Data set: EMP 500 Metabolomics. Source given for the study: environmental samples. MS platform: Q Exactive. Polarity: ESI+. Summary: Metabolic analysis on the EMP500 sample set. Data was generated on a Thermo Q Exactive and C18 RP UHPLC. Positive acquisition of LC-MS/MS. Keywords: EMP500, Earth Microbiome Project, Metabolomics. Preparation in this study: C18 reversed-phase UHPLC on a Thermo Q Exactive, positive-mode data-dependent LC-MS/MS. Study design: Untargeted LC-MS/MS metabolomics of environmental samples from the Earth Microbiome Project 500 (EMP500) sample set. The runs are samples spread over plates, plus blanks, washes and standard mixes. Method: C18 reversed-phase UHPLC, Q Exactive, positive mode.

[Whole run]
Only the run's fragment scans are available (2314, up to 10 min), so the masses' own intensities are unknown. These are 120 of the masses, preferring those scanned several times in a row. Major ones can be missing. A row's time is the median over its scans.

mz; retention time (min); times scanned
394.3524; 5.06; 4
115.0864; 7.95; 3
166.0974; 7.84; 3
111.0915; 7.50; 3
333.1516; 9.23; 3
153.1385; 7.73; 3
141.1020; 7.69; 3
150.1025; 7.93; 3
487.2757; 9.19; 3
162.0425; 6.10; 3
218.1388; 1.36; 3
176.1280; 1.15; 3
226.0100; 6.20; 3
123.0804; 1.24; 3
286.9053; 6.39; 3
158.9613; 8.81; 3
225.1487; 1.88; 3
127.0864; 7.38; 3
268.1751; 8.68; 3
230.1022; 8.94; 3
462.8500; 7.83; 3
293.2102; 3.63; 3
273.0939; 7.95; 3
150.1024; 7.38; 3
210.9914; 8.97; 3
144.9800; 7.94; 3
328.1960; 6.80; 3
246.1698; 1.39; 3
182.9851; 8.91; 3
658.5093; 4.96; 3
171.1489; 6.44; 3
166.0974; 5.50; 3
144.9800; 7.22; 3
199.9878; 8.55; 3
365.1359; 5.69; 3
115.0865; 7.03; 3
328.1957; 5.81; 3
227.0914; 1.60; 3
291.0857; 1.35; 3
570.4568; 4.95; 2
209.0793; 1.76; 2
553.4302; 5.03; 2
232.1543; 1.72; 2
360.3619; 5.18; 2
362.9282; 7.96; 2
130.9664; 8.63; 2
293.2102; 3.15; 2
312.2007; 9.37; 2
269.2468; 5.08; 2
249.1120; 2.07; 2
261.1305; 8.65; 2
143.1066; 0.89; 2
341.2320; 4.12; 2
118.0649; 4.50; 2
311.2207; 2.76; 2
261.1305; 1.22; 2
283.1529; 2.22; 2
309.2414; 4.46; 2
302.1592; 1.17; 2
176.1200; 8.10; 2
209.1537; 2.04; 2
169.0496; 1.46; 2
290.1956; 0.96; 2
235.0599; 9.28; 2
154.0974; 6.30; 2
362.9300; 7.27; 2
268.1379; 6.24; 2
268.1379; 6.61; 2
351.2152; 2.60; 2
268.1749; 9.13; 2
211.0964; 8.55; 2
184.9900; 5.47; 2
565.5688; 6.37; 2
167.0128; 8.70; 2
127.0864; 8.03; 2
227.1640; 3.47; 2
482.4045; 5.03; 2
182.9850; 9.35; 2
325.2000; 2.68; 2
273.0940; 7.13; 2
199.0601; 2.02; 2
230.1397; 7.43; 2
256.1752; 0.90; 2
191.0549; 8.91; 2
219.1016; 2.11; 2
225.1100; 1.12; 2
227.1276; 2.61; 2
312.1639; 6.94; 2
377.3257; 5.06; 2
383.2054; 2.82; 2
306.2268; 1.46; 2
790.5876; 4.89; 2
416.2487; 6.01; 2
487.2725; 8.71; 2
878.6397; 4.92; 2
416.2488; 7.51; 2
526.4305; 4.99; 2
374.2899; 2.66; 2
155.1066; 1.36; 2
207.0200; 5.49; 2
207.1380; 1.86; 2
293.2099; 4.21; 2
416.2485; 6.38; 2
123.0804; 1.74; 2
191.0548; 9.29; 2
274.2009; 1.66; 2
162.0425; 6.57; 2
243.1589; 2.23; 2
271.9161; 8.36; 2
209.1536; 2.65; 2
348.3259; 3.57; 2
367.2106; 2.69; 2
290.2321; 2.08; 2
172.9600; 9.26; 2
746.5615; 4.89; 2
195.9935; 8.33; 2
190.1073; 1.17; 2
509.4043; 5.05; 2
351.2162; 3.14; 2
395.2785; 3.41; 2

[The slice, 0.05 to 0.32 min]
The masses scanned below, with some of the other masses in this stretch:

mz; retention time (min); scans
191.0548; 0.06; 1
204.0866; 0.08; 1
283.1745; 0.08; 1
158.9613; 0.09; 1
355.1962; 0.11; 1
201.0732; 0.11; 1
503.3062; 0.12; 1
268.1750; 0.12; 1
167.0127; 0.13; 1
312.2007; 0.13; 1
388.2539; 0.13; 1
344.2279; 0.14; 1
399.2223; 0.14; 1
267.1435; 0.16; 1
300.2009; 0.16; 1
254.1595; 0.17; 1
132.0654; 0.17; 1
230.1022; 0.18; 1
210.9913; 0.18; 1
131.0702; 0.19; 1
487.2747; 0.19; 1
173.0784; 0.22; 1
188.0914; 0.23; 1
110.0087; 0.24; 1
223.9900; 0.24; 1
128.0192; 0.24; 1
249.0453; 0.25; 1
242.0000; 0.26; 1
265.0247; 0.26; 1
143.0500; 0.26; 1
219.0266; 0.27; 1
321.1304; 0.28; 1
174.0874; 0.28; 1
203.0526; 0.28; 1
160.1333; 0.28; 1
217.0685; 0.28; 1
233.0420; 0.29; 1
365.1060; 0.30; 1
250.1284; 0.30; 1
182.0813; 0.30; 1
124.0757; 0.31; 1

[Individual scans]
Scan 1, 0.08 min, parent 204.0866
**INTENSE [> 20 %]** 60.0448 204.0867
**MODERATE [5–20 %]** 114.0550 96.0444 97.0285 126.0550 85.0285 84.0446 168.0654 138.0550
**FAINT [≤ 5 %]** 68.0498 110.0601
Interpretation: Level 3: related to the [M+H-H2O]+ ion of Kanosamine, NC(C(O)C=O)C(O)C(O)CO, with +C2H2O (+42.0106 Da). Ion formula C8H14NO5+. The scaffold is a hypothesis.
Peaks: 60.0448 C2H6NO+ (loss of C6H8O4) | 68.0498 C4H6N+ (loss of C4H8O5) | 84.0446 C4H6NO+ (loss of C4H8O4) | 85.0285 C4H5O2+ (loss of C4H9NO3) | 96.0444 C5H6NO+ (loss of C3H8O4) | 97.0285 C5H5O2+ (loss of C3H9NO3) | 110.0601 C6H8NO+ (loss of C2H6O4) | 114.0550 C5H8NO2+ (loss of C3H6O3) | 126.0550 C6H8NO2+ (loss of C2H6O3) | 138.0550 C7H8NO2+ | 168.0654 C8H10NO3+ (loss of 2 H2O) | 204.0867 C8H14NO5+ (precursor)

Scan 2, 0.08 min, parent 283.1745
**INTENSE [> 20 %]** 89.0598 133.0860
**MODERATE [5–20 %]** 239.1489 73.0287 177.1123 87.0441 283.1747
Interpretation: [M+H]+, C12H26O7, OCCOCCOCCOCCOCCOCCO, Hexaethylene glycol [level 2] No standard was run, so an isomer is possible. Belongs to Organooxygen compounds.
Peaks: 87.0441 C4H7O2+ | 89.0598 C4H9O2+ (piece *CCOCCO) | 133.0860 C6H13O3+ (piece *CCOCCOCCO) | 177.1123 C8H17O4+ (piece *CCOCCOCCOCCO) | 239.1489 C10H23O6+ (loss of C2H4O) | 283.1747 C12H27O7+ (precursor)

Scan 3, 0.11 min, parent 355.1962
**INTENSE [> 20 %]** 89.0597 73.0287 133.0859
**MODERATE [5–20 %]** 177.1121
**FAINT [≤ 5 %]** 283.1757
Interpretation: Likely formula C15H30O9 ([M+H]+, ion C15H31O9+). Class: Carboxylic acids and derivatives.
Peaks: 73.0287 C3H5O2+ | 89.0597 C4H9O2+ | 133.0859 C6H13O3+ | 177.1121 C8H17O4+ (loss of C7H14O5) | 283.1757 C12H27O7+ (loss of C3H4O2)
Possible structures for C15H30O9 [M+H]+ (probability): O=COCCOCCOCCOCCOCCOCCOCCO (in silico), p=0.22 | none of these, p=0.78

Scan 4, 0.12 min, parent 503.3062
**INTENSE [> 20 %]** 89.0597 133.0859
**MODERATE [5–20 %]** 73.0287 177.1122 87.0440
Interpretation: Level 2: undecaethylene glycol | C22H46O12 | [M+H]+ | OCCOCCOCCOCCOCCOCCOCCOCCOCCOCCOCCO. Belongs to Organic oxygen compounds / Organooxygen compounds.
Peaks: 87.0440 C4H7O2+ | 89.0597 C4H9O2+ (piece *CCOCCO) | 133.0859 C6H13O3+ (piece *CCOCCOCCO) | 177.1122 C8H17O4+ (piece *CCOCCOCCOCCO)

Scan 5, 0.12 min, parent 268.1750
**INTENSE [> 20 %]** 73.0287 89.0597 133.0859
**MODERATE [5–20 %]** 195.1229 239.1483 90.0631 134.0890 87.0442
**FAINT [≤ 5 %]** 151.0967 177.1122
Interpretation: Likely formula C11H22O6 ([M+NH4]+, ion C11H26NO6+).
Peaks: 73.0287 C3H5O2+ | 87.0442 C4H7O2+ | 89.0597 C4H9O2+ (loss of C7H17NO4) | 133.0859 C6H13O3+ (loss of C5H13NO3) | 151.0967 C6H15O4+ (loss of C5H11NO2) | 177.1122 C8H17O4+ (loss of C3H9NO2) | 195.1229 C8H19O5+ (loss of C3H7NO) | 239.1483 C10H23O6+ (loss of CH3N)
Possible structures for C11H22O6 [M+NH4]+ (probability): CCOCCOCCOCCOCCOC=O (in silico), p=0.10 | 3-[2-[2-[2-(2-hydroxyethoxy)ethoxy]ethoxy]ethoxy]propanal, O=CCCOCCOCCOCCOCCO, p=0.09 | 2-[2-[2-[2-(oxiran-2-ylmethoxy)ethoxy]ethoxy]ethoxy]ethanol, OCCOCCOCCOCCOCC1CO1, p=0.04 | none of these, p=0.77

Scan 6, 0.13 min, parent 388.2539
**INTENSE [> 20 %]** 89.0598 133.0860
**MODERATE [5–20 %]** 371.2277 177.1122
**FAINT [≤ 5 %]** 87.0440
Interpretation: Octaethylene glycol, OCCOCCOCCOCCOCCOCCOCCOCCO; C16H34O9, [M+NH4]+. No standard was run. Class: Organooxygen compounds.
Peaks: 87.0440 C4H7O2+ | 89.0598 C4H9O2+ (piece *CCOCCO) | 133.0860 C6H13O3+ (piece *CCOCCOCCO) | 177.1122 C8H17O4+ (piece *CCOCCOCCOCCO) | 371.2277 C16H35O9+ (loss of NH3)
Possible structures for C16H34O9 [M+NH4]+ (probability): Octaethylene glycol, OCCOCCOCCOCCOCCOCCOCCOCCO, p=0.91 | none of these, p=0.09

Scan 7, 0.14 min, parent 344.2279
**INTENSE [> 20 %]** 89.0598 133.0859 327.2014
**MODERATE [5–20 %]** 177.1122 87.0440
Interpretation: heptaethylene glycol, OCCOCCOCCOCCOCCOCCOCCO; C14H30O8, [M+NH4]+. No standard was run. Class: Organooxygen compounds.
Peaks: 87.0440 C4H7O2+ | 89.0598 C4H9O2+ (piece *CCOCCO) | 133.0859 C6H13O3+ (piece *CCOCCOCCO) | 177.1122 C8H17O4+ (piece *CCOCCOCCOCCO) | 327.2014 C14H31O8+ (loss of NH3)
Possible structures for C14H30O8 [M+NH4]+ (probability): heptaethylene glycol, OCCOCCOCCOCCOCCOCCOCCO, p=0.96 | none of these, p=0.04

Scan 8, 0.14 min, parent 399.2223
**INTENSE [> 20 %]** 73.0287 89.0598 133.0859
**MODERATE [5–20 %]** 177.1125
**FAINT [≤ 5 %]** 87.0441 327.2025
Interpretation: Likely formula C17H34O10 ([M+H]+, ion C17H35O10+).
Peaks: 73.0287 C3H5O2+ | 87.0441 C4H7O2+ | 89.0598 C4H9O2+ | 133.0859 C6H13O3+ | 177.1125 C8H17O4+ | 327.2025 C14H31O8+ (loss of C3H4O2)
Possible structures for C17H34O10 [M+H]+ (probability): O=COCCOCCOCCOCCOCCOCCOCCOCCO (in silico), p=0.17 | O=C(O)CCOCCOCCOCCOCCOCCOCCOCCO, p=0.15 | none of these, p=0.68

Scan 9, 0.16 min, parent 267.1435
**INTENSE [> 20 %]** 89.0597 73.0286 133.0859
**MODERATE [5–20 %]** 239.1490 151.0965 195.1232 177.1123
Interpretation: Likely formula C11H22O7 ([M+H]+, ion C11H23O7+). Class: Carboxylic acids and derivatives.
Peaks: 73.0286 C3H5O2+ (loss of C8H18O5) | 89.0597 C4H9O2+ (loss of C7H14O5) | 133.0859 C6H13O3+ (loss of C5H10O4) | 151.0965 C6H15O4+ (loss of C5H8O3) | 177.1123 C8H17O4+ (loss of C3H6O3) | 195.1232 C8H19O5+ (loss of C3H4O2) | 239.1490 C10H23O6+ (loss of CO)
Possible structures for C11H22O7 [M+H]+ (probability): O=COCCOCCOCCOCCOCCO (in silico), p=0.22 | none of these, p=0.78

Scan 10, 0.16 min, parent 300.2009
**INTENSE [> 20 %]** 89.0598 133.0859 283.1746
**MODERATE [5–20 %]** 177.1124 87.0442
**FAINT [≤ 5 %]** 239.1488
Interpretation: Hexaethylene glycol, OCCOCCOCCOCCOCCOCCO; C12H26O7, [M+NH4]+. No standard was run. Class: Organooxygen compounds.
Peaks: 87.0442 C4H7O2+ | 89.0598 C4H9O2+ (piece *CCOCCO) | 133.0859 C6H13O3+ (piece *CCOCCOCCO) | 239.1488 C10H23O6+ (piece *OCCOCCOCCOCCOCCO) | 283.1746 C12H27O7+ (loss of NH3)
Possible structures for C12H26O7 [M+NH4]+ (probability): Hexaethylene glycol, OCCOCCOCCOCCOCCOCCO, p=0.95 | none of these, p=0.05

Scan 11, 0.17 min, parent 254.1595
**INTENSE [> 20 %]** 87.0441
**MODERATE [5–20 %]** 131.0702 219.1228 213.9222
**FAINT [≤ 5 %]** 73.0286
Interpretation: Likely formula C10H20O6 ([M+NH4]+, ion C10H24NO6+).
Peaks: 73.0286 C3H5O2+ | 87.0441 C4H7O2+ | 131.0702 C6H11O3+ | 219.1228 C10H19O5+ (loss of H2O + NH3)
Possible structures for C10H20O6 [M+NH4]+ (probability): O=CCOCCOCCOCCOCCO, p=0.07 | 2-[2-[2-(2-hydroxyethoxy)ethoxy]ethoxy]ethyl acetate, CC(=O)OCCOCCOCCOCCO (in silico), p=0.03 | none of these, p=0.90

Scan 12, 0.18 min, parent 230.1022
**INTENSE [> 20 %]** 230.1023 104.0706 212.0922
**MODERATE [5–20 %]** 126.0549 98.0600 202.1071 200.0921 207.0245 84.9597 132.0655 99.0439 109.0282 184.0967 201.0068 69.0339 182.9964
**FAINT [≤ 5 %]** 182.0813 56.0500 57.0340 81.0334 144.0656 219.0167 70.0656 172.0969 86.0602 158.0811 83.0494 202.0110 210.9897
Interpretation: The ion is C10H16NO5+.
Peaks: 56.0500 C3H6N+ (loss of C7H10O5) | 57.0340 C3H5O+ (loss of C7H11NO4) | 69.0339 C4H5O+ (loss of C6H11NO4) | 70.0656 C4H8N+ (loss of C6H8O5) | 81.0334 C5H5O+ (loss of C5H11NO4) | 83.0494 C5H7O+ (loss of C5H9NO4) | 86.0602 C4H8NO+ (loss of C6H8O4) | 98.0600 C5H8NO+ (loss of C5H8O4) | 99.0439 C5H7O2+ (loss of C5H9NO3) | 104.0706 C4H10NO2+ (loss of C6H6O3) | 109.0282 C6H5O2+ (loss of C4H11NO3) | 126.0549 C6H8NO2+ (loss of C4H8O3) | 132.0655 C5H10NO3+ (loss of C5H6O2) | 144.0656 C6H10NO3+ (loss of C4H6O2) | 158.0811 C7H12NO3+ (loss of C3H4O2) | 172.0969 C8H14NO3+ (loss of C2H2O2) | 182.0813 C9H12NO3+ (loss of CH4O2) | 184.0967 C9H14NO3+ (loss of CH2O2) | 200.0921 C9H14NO4+ (loss of CH2O) | 202.1071 C9H16NO4+ (loss of CO) | 212.0922 C10H14NO4+ (loss of H2O) | 230.1023 C10H16NO5+ (precursor)

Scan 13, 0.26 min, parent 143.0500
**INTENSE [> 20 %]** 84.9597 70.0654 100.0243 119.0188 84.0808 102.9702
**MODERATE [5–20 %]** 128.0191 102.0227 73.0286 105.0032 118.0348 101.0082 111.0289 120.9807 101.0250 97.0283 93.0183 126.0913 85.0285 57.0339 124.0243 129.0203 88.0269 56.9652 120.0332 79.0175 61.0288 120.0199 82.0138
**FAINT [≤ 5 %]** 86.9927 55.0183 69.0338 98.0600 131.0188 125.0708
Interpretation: Fragments with one fitting formula: 70.0654 C4H8N+. Often a marker: 70.0654 (proline immonium); isomers are possible.

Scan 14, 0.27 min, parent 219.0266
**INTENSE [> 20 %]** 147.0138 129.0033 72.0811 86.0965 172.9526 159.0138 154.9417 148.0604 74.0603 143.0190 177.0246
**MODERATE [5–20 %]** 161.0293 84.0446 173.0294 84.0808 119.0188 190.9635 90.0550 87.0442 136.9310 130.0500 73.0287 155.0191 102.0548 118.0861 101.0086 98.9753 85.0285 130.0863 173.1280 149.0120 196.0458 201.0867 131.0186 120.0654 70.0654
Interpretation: Fragments with one fitting formula: 130.0500 C5H8NO3+, 102.0548 C4H8NO2+, 90.0550 C3H8NO2+, 85.0285 C4H5O2+, 84.0446 C4H6NO+, 74.0603 C3H8NO+, 73.0287 C3H5O2+, 70.0654 C4H8N+. Often a marker: 84.0446 (glutamate or glutamine fragment); isomers are possible.

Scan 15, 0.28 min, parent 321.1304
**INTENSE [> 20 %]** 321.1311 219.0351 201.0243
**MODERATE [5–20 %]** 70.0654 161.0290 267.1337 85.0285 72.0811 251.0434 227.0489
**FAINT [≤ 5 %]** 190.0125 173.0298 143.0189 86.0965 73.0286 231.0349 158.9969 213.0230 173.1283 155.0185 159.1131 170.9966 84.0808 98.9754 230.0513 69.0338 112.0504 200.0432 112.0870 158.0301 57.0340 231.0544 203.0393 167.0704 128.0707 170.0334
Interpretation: Fragments with one fitting formula: 86.0965 C5H12N+, 85.0285 C4H5O2+, 84.0808 C5H10N+, 73.0286 C3H5O2+, 72.0811 C4H10N+, 70.0654 C4H8N+, 69.0338 C4H5O+, 57.0340 C3H5O+. Often a marker: 86.0965 (leucine or isoleucine immonium), 70.0654 (proline immonium); isomers are possible.

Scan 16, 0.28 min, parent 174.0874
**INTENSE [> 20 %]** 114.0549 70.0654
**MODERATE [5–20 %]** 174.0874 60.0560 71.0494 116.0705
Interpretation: [M+H]+ of C6H11N3O3, probably 2-oxoarginine, N=C(N)NCCCC(=O)C(=O)O. Class: Carboxylic acids and derivatives.
Peaks: 70.0654 C4H8N+ (loss of C2H4N2O3) | 71.0494 C4H7O+ (loss of C2H5N3O2) | 114.0549 C5H8NO2+ (loss of CH4N2O) | 116.0705 C5H10NO2+ (loss of CH2N2O) | 174.0874 C6H12N3O3+ (precursor)
Possible structures for C6H11N3O3 [M+H]+ (probability): 2-oxoarginine, N=C(N)NCCCC(=O)C(=O)O, p=0.70 | none of these, p=0.30

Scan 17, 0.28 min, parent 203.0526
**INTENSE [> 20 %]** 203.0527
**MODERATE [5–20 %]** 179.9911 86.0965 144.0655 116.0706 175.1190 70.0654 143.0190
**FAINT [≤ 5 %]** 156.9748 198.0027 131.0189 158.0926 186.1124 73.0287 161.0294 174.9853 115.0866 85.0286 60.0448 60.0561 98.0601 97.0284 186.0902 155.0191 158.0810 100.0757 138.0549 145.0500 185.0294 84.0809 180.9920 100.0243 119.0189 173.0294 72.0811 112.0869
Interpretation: Fragments with one fitting formula: 73.0287 C3H5O2+, 60.0448 C2H6NO+.

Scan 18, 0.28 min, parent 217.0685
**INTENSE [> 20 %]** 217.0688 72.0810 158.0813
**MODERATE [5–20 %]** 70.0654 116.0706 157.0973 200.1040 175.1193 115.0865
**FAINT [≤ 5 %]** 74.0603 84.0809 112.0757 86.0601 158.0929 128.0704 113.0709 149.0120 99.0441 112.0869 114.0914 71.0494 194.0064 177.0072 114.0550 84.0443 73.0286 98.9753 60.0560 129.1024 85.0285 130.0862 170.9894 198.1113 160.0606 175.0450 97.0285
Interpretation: Fragments with one fitting formula: 114.0550 C5H8NO2+, 113.0709 C5H9N2O+, 86.0601 C4H8NO+, 84.0443 C4H6NO+, 74.0603 C3H8NO+, 73.0286 C3H5O2+, 71.0494 C4H7O+, 70.0654 C4H8N+. Often a marker: 70.0654 (proline immonium); isomers are possible.

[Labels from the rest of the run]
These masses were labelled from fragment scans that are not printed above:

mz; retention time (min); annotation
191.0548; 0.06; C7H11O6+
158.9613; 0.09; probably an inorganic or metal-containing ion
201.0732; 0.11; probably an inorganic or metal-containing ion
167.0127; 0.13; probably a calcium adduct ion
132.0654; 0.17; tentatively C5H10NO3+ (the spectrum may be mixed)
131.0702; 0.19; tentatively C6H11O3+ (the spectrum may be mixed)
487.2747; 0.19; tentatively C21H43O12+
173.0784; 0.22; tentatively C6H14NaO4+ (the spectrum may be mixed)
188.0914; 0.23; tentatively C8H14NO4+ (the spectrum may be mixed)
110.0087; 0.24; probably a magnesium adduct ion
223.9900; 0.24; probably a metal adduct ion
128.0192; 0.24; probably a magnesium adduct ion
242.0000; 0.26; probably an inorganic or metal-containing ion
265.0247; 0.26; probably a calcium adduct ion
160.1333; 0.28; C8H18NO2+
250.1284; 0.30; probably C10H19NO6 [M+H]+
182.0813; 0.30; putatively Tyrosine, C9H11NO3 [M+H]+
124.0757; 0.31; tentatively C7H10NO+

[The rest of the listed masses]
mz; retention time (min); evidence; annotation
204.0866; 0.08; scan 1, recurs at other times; C8H14NO5+ (perhaps background, or a peak's tail)
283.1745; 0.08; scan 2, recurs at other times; putatively Hexaethylene glycol, C12H26O7 [M+H]+, usually a lab contaminant (perhaps background, or a peak's tail)
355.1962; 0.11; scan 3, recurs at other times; probably C15H30O9 [M+H]+ (perhaps background, or a peak's tail)
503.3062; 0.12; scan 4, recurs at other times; putatively undecaethylene glycol, C22H46O12 [M+H]+, usually a lab contaminant (perhaps background, or a peak's tail)
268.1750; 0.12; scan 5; probably C11H22O6 [M+NH4]+
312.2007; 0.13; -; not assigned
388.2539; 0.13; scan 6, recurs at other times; Octaethylene glycol, C16H34O9 [M+NH4]+, usually a lab contaminant (perhaps background, or a peak's tail)
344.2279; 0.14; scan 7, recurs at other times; heptaethylene glycol, C14H30O8 [M+NH4]+, usually a lab contaminant (perhaps background, or a peak's tail)
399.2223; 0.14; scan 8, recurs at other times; probably C17H34O10 [M+H]+ (perhaps background, or a peak's tail)
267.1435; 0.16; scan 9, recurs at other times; probably C11H22O7 [M+H]+ (perhaps background, or a peak's tail)
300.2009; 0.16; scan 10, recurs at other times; Hexaethylene glycol, C12H26O7 [M+NH4]+, usually a lab contaminant (perhaps background, or a peak's tail)
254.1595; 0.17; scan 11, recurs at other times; probably C10H20O6 [M+NH4]+ (perhaps background, or a peak's tail)
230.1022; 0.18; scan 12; C10H16NO5+
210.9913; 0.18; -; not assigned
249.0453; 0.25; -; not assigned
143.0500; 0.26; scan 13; not assigned
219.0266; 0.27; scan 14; not assigned
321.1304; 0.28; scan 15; not assigned
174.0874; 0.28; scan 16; likely 2-oxoarginine, C6H11N3O3 [M+H]+
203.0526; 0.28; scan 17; not assigned
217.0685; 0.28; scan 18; not assigned
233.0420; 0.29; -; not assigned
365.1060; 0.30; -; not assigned